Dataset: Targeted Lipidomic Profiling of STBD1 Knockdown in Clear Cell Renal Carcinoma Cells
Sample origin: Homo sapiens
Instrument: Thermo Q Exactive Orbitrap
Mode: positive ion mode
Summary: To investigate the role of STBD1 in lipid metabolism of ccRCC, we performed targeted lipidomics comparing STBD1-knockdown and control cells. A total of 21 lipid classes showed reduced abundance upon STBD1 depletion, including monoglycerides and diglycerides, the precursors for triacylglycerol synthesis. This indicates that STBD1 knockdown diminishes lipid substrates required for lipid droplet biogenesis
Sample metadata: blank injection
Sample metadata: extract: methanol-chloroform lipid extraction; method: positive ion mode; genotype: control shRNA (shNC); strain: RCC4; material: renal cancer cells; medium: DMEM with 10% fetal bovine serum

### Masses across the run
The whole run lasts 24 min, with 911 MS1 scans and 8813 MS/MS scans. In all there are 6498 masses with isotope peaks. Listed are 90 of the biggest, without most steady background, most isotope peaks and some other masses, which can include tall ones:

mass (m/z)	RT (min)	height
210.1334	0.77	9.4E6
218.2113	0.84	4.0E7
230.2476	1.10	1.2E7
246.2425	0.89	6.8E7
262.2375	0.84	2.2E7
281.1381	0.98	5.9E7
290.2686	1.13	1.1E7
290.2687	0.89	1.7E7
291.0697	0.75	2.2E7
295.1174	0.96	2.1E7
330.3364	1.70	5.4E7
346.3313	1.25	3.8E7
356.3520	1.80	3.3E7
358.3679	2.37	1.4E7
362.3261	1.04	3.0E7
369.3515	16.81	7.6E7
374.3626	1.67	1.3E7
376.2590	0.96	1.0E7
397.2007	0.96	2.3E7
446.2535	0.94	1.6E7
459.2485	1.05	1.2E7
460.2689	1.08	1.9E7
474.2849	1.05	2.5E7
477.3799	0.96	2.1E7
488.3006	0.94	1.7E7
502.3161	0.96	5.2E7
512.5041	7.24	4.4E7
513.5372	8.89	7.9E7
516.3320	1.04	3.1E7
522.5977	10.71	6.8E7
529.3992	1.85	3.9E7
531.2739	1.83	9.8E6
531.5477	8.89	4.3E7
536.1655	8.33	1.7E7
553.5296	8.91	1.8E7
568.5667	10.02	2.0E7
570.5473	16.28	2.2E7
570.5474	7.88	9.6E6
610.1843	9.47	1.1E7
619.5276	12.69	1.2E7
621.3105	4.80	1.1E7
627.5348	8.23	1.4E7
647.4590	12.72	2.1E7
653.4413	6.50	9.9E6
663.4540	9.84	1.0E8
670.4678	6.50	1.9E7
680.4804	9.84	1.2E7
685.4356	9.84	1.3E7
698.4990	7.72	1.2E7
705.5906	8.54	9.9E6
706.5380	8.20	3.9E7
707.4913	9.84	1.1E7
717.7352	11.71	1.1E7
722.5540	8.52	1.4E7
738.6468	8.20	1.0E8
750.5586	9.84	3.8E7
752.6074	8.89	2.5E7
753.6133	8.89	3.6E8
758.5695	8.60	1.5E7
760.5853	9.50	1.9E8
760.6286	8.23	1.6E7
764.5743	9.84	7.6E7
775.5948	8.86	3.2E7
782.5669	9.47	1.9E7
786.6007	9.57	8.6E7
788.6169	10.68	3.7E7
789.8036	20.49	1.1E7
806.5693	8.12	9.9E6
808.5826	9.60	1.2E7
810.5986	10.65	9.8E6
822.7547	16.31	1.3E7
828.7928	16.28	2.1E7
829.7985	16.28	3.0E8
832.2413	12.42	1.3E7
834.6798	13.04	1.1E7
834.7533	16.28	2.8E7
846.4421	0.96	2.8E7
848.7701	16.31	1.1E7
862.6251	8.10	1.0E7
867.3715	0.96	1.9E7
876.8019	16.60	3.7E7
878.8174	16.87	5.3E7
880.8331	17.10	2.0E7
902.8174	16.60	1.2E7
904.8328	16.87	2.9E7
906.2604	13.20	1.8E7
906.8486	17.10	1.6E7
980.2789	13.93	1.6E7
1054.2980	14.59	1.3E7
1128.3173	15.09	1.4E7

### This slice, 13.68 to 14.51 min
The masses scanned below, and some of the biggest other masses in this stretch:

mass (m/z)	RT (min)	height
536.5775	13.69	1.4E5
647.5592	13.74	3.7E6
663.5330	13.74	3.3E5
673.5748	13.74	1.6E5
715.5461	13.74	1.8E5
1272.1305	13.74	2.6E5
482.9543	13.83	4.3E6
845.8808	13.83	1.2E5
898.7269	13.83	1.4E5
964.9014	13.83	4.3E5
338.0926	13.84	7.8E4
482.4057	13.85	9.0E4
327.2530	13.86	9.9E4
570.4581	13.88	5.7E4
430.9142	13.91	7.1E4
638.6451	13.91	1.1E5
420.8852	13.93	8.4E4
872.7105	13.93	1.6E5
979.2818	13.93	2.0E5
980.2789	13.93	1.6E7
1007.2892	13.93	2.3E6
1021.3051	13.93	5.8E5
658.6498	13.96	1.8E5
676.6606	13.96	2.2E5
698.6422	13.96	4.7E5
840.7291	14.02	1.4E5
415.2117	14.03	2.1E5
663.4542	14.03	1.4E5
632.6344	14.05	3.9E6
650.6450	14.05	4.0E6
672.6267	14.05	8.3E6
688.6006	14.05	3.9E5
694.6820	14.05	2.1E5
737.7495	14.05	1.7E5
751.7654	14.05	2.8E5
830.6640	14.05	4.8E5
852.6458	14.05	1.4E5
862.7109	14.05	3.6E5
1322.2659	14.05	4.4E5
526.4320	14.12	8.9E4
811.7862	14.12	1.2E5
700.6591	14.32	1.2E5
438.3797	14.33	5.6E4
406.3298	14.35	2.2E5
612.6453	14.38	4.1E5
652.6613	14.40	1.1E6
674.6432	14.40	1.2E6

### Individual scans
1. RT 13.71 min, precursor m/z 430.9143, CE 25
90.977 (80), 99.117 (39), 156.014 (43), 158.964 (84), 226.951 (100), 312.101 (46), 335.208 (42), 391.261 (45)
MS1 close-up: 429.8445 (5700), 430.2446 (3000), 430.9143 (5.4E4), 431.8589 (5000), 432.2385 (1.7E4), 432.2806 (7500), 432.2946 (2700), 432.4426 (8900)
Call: Reads as salt cluster ion. This scan alone may not settle the call. Confidence 0.78.

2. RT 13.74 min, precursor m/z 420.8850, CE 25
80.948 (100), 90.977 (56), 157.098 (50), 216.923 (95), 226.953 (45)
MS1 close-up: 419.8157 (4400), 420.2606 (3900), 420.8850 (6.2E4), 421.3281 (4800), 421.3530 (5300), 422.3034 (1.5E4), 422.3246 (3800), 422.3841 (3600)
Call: Reads as inorganic or metal-containing ion. Confidence 0.65.

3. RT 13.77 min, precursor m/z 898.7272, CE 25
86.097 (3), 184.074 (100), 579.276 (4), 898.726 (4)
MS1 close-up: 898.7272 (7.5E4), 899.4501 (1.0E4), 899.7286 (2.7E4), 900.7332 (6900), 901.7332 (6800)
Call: [M+H]+ of PC 44:2, C52H100NO8P (rule-based lipid annotation).
Peak formulas, by exact mass:
184.074 C5H15NO4P+
898.726 C52H101NO8P+ (precursor)

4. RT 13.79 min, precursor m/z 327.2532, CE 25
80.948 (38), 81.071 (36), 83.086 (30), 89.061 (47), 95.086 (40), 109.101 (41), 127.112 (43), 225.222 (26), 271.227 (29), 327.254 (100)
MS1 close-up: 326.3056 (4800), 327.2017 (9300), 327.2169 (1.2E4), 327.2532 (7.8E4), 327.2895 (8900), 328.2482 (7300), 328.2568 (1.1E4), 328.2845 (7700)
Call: Ion formula C19H35O4+; adduct and structure open. Confidence 1.00.
Peak formulas, by exact mass:
81.071 C6H9+
83.086 C6H11+
95.086 C7H11+
109.101 C8H13+
127.112 C8H15O+
225.222 C15H29O+
327.254 C19H35O4+ (precursor)

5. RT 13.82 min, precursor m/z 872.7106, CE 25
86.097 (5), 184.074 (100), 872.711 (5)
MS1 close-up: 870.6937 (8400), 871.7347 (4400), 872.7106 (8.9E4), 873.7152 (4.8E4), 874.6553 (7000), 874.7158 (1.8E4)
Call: [M+H]+ of PC 42:1, C50H98NO8P (rule-based lipid annotation).
Peak formulas, by exact mass:
86.097 C5H12N+
184.074 C5H15NO4P+
872.711 C50H99NO8P+ (precursor)

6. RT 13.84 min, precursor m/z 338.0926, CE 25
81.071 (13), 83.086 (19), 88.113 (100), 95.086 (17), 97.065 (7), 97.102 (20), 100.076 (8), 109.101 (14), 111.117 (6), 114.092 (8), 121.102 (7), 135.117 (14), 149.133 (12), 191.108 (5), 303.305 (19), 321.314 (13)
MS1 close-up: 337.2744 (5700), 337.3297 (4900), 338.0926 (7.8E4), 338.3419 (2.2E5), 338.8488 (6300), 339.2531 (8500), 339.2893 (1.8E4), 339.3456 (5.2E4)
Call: Low-mass fragments fit 121.102 C9H13+, 114.092 C6H12NO+, 111.117 C8H15+, 109.101 C8H13+, 100.076 C5H10NO+, 97.102 C7H13+, 97.065 C6H9O+, 95.086 C7H11+, 88.113 C5H14N+, 83.086 C6H11+, 81.071 C6H9+. The spectrum may be mixed.

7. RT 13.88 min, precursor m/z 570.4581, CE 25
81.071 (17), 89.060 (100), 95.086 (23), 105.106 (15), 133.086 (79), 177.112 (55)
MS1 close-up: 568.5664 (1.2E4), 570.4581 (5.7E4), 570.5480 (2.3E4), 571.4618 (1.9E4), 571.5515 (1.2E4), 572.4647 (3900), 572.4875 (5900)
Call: Ion C29H64NO9+, likely [M+NH4]+ of C29H60O9; structure open. Confidence 0.92. Class: Organooxygen compounds.
Peak formulas, by exact mass:
81.071 C6H9+
89.060 C4H9O2+
95.086 C7H11+
133.086 C6H13O3+
177.112 C8H17O4+
Possible structures for C29H60O9 [M+NH4]+ (probability):
CCCCCCCCCCCC(C)OCCOCCOCCOCCOCCOCCOCCOCCO: 0.26
CCCCCCCCCCCCCOCCOCCOCCOCCOCCOCCOCCOCCO: 0.14
CCCCCCCCCCC(CC)OCCOCCOCCOCCOCCOCCOCCOCCO (in silico): 0.04
CCCCCCC(CCCCCC)OCCOCCOCCOCCOCCOCCOCCOCCO (in silico): 0.03
not listed: 0.53

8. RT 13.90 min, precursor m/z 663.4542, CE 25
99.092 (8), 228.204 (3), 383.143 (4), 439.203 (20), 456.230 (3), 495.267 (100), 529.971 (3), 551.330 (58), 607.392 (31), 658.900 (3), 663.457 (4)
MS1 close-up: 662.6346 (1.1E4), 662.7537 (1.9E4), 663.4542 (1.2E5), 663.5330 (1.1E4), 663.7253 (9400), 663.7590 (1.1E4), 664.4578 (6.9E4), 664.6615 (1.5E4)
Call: Neutral formula C42H63O4P ([M+H]+); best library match Tris(2,4-di-tert-butylphenyl)phosphate, SMILES CC(C)(C)c1ccc(OP(=O)(Oc2ccc(C(C)(C)C)cc2C(C)(C)C)Oc2ccc(C(C)(C)C)cc2C(C)(C)C)c(C(C)(C)C)c1. Class: Organic acids and derivatives / Organic phosphoric acids and derivatives.
Peak formulas, by exact mass:
383.143 C22H24O4P+
551.330 C34H48O4P+
663.457 C42H64O4P+ (precursor)

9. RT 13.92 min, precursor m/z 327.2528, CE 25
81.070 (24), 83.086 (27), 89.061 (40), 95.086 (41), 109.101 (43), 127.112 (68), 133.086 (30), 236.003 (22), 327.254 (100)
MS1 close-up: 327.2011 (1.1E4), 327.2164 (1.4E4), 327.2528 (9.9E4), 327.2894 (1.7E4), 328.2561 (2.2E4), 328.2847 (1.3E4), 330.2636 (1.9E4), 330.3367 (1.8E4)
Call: Ion formula C19H35O4+; adduct and structure open. Confidence 1.00.
Peak formulas, by exact mass:
81.070 C6H9+
83.086 C6H11+
95.086 C7H11+
109.101 C8H13+
127.112 C8H15O+
327.254 C19H35O4+ (precursor)

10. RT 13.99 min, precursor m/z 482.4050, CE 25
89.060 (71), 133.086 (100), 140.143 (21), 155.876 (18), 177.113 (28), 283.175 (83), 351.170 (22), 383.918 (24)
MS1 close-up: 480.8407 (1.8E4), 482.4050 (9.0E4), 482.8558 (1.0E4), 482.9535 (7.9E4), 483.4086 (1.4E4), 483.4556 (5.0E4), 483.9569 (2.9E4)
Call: Ion formula C25H56NO7+; adduct and structure open. Confidence 1.00. Class: Organooxygen compounds.

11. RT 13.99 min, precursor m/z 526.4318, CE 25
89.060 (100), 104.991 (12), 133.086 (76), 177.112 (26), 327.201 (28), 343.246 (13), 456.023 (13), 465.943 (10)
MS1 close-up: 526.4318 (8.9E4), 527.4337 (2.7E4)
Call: Ion C27H60NO8+, likely [M+NH4]+ of C27H56O8; structure open. Confidence 0.96. Class: Organooxygen compounds.
Possible structures for C27H56O8 [M+NH4]+ (probability):
CCCCCCCCCCCCCOCCOCCOCCOCCOCCOCCOCCO: 0.19
CCCCCCCCCCCC(C)OCCOCCOCCOCCOCCOCCOCCO (in silico): 0.10
not listed: 0.71

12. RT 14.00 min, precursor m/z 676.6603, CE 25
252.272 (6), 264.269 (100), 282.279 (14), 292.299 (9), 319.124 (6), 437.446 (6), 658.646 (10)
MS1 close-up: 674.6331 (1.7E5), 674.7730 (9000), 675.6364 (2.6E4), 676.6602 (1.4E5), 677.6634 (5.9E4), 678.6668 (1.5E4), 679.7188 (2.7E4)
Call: Lipid: Cer 18:1;O2/26:1 (C44H85NO3, [M+H]+).

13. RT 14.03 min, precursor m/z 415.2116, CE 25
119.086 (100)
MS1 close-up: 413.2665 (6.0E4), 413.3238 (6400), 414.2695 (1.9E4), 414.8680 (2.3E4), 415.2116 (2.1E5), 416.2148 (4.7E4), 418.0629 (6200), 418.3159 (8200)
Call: Ion formula C24H31O6+; adduct and structure open. Confidence 0.92.
Peak formulas, by exact mass:
119.086 C9H11+

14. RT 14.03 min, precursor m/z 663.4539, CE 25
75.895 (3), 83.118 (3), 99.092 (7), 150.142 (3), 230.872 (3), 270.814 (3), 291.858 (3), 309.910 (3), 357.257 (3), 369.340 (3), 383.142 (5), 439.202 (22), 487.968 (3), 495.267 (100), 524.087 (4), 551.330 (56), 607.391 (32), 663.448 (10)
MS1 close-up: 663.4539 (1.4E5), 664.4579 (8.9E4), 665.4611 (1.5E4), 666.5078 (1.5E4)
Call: Neutral formula C42H63O4P ([M+H]+); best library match Tris(2,4-di-tert-butylphenyl)phosphate, SMILES O=P(Oc1ccc(C(C)(C)C)cc1C(C)(C)C)(Oc1ccc(C(C)(C)C)cc1C(C)(C)C)Oc1ccc(C(C)(C)C)cc1C(C)(C)C. (Organic acids and derivatives > Organic phosphoric acids and derivatives).
Peak formulas, by exact mass:
383.142 C22H24O4P+
495.267 C30H40O4P+
551.330 C34H48O4P+

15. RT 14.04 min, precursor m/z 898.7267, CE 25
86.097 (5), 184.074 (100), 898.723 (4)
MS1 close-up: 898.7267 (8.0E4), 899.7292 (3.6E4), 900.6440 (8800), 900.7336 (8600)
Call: PC 44:2, C52H100NO8P, [M+H]+; phosphatidylcholine by its class-specific fragments.
Peak formulas, by exact mass:
86.097 C5H12N+
184.074 C5H15NO4P+
898.723 C52H101NO8P+ (precursor)

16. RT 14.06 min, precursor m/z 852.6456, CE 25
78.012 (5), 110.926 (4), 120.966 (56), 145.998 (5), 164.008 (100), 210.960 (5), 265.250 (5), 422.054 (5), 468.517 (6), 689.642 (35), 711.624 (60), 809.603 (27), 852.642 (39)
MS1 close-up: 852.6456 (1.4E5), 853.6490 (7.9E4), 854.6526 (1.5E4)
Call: Ion C47H92NNaO8P+, likely [M+Na]+ of C47H92NO8P; structure open. Confidence 0.92. Class: Glycerophospholipids.
Peak formulas, by exact mass:
145.998 C2H6NNaO3P+
164.008 C2H8NNaO4P+
468.517 C31H66NO+
852.642 C47H92NNaO8P+ (precursor)

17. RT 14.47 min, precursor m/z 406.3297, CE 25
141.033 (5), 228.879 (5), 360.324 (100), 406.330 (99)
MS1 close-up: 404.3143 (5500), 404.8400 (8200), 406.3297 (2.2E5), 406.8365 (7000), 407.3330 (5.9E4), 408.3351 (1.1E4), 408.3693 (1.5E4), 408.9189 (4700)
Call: Ion formula probably C23H45NNaO3+.

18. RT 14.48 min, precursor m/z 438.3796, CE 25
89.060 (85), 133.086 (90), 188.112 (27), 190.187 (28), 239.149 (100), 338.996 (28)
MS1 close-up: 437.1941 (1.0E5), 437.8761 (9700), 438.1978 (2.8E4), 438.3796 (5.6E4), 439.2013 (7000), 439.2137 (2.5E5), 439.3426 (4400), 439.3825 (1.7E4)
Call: Ion formula probably C23H52NO6+. This scan alone may not settle the call.

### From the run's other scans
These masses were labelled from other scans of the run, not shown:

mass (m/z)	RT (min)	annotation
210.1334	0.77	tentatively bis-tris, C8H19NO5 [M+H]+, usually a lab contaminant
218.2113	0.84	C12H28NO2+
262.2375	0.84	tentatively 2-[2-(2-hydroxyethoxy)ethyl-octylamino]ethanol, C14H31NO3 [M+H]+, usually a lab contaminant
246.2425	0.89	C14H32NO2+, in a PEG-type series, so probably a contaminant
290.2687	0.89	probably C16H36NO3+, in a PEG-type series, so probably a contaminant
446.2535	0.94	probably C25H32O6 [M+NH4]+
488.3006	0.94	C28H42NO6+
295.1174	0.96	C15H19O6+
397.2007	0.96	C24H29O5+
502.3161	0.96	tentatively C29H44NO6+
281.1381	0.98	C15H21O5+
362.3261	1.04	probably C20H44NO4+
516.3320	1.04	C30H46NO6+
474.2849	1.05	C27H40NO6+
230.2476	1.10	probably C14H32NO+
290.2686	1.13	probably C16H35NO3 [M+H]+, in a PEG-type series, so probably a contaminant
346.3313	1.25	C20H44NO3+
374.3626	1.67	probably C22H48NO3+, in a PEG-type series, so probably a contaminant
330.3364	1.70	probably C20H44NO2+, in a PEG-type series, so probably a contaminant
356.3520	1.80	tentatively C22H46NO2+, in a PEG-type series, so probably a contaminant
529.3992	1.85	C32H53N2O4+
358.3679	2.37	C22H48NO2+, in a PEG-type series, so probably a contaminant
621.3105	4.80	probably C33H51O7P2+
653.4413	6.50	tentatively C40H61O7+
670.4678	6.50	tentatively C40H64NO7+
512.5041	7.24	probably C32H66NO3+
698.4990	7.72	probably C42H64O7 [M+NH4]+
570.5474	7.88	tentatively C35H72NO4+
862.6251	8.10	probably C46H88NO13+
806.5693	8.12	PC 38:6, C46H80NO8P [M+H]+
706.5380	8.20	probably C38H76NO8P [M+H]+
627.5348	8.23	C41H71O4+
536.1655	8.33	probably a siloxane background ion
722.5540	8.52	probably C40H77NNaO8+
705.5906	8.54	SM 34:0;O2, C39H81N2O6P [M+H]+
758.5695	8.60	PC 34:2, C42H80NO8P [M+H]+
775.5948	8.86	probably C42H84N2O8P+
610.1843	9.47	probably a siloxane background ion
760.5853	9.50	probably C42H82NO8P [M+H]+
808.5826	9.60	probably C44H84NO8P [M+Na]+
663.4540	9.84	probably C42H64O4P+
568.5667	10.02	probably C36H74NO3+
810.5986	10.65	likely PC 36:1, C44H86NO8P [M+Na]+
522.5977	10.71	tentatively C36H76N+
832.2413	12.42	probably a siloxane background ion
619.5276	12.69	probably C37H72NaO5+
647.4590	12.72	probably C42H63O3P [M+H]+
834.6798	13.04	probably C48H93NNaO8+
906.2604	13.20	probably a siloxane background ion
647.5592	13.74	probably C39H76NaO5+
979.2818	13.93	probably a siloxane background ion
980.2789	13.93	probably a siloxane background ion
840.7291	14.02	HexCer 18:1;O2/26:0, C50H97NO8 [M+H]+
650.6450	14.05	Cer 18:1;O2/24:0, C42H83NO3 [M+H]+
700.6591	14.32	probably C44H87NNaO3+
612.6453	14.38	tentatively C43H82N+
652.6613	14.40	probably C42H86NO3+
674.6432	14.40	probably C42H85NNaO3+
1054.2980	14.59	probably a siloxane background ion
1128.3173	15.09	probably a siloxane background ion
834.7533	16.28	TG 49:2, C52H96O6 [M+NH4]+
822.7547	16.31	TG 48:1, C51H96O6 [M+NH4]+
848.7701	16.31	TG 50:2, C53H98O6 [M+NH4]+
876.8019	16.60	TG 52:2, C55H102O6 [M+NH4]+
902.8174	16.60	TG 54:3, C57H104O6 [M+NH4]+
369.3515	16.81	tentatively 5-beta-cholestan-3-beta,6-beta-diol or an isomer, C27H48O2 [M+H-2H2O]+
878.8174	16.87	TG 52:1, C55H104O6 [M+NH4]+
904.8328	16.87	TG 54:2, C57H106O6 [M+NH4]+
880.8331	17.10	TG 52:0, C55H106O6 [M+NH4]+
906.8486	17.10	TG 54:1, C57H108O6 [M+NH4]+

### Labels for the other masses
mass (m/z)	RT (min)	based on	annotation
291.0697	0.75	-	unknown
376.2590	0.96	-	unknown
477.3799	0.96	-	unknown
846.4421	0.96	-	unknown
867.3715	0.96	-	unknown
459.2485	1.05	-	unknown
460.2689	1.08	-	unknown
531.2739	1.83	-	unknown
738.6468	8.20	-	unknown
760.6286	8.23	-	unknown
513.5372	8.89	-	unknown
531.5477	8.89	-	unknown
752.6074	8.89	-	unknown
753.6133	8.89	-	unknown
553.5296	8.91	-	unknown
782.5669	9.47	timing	probably [M+Na]+ of the molecule that gives 760.5853 (C42H82NO8P)
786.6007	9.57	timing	probably [M+H]+ of the molecule that gives 808.5826 (C44H84NO8P)
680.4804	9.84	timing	probably [M+NH4]+ of the molecule that gives 663.4540 (C42H63O4P)
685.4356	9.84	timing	probably [M+Na]+ of the molecule that gives 663.4540 (C42H63O4P)
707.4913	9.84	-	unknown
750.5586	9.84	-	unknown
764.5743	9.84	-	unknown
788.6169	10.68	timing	probably [M+H]+ of the molecule that gives 810.5986 (likely PC 36:1)
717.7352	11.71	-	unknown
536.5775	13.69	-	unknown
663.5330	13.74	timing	probably [M+K]+ of the molecule that gives 647.5592 (C39H76O5)
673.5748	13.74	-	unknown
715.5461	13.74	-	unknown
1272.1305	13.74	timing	probably [2M+Na]+ of the molecule that gives 647.5592 (C39H76O5)
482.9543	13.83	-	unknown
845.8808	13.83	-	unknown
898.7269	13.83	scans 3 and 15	PC 44:2, C52H100NO8P [M+H]+
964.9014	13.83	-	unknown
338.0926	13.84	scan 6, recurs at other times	unknown (perhaps background, or a peak's tail)
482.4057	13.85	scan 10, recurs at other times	C25H56NO7+ (perhaps background, or a peak's tail)
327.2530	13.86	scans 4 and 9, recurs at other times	C19H35O4+ (perhaps background, or a peak's tail)
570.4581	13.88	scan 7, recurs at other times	probably C29H60O9 [M+NH4]+ (perhaps background, or a peak's tail)
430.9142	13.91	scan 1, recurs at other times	probably a salt cluster ion (perhaps background, or a peak's tail)
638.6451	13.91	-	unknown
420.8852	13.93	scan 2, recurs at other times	probably an inorganic or metal-containing ion (perhaps background, or a peak's tail)
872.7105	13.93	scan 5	PC 42:1, C50H98NO8P [M+H]+
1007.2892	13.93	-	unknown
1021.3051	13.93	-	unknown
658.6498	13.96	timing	probably [M+H-H2O]+ of the molecule that gives 676.6606 (Cer 18:1;O2/26:1)
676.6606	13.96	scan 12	Cer 18:1;O2/26:1, C44H85NO3 [M+H]+
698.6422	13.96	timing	probably [M+Na]+ of the molecule that gives 676.6606 (Cer 18:1;O2/26:1)
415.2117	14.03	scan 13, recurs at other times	C24H31O6+ (perhaps background, or a peak's tail)
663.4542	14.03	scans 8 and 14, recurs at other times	putatively Tris(2,4-di-tert-butylphenyl)phosphate, C42H63O4P [M+H]+, usually a lab contaminant (perhaps background, or a peak's tail)
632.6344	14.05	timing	probably [M+H-H2O]+ of the molecule that gives 650.6450 (Cer 18:1;O2/24:0)
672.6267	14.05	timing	probably [M+Na]+ of the molecule that gives 650.6450 (Cer 18:1;O2/24:0)
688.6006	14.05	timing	probably [M+K]+ of the molecule that gives 650.6450 (Cer 18:1;O2/24:0)
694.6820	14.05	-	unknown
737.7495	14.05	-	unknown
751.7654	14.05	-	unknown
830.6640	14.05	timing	probably [M+H]+ of the molecule that gives 852.6458 (C47H92NO8P)
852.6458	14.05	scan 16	probably C47H92NO8P [M+Na]+
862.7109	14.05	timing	probably [M+Na]+ of the molecule that gives 840.7291 (HexCer 18:1;O2/26:0)
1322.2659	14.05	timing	probably [2M+Na]+ of the molecule that gives 650.6450 (Cer 18:1;O2/24:0)
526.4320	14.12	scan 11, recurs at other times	probably C27H56O8 [M+NH4]+ (perhaps background, or a peak's tail)
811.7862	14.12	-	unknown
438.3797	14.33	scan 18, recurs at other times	tentatively C23H52NO6+ (perhaps background, or a peak's tail)
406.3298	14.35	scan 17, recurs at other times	tentatively C23H45NNaO3+ (perhaps background, or a peak's tail)
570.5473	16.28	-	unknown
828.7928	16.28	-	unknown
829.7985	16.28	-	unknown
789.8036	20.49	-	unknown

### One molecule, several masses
- At 9.50 min, 2 masses probably come from one molecule, C42H82NO8P: 760.5853 [M+H]+ and 782.5669 [M+Na]+.
- At 9.60 min, 2 masses probably come from one molecule, C44H84NO8P: 808.5826 [M+Na]+ and 786.6007 [M+H]+.
- At 9.84 min, 3 masses probably come from one molecule, C42H63O4P: 663.4540 [M+H]+, 685.4356 [M+Na]+ and 680.4804 [M+NH4]+.
- At 10.65 min, 2 masses probably come from one molecule, likely PC 36:1 (C44H86NO8P): 810.5986 [M+Na]+ and 788.6169 [M+H]+.
- At 13.74 min, 3 masses probably come from one molecule, C39H76O5: 647.5592 [M+Na]+, 663.5330 [M+K]+ and 1272.1305 [2M+Na]+.
- At 13.96 min, 3 masses probably come from one molecule, Cer 18:1;O2/26:1 (C44H85NO3): 676.6606 [M+H]+, 698.6422 [M+Na]+ and 658.6498 [M+H-H2O]+.
- At 14.02 min, 2 masses probably come from one molecule, HexCer 18:1;O2/26:0 (C50H97NO8): 840.7291 [M+H]+ and 862.7109 [M+Na]+.
- At 14.05 min, 5 masses probably come from one molecule, Cer 18:1;O2/24:0 (C42H83NO3): 650.6450 [M+H]+, 672.6267 [M+Na]+, 688.6006 [M+K]+, 632.6344 [M+H-H2O]+ and 1322.2659 [2M+Na]+.
- At 14.05 min, 2 masses probably come from one molecule, C47H92NO8P: 852.6458 [M+Na]+ and 830.6640 [M+H]+.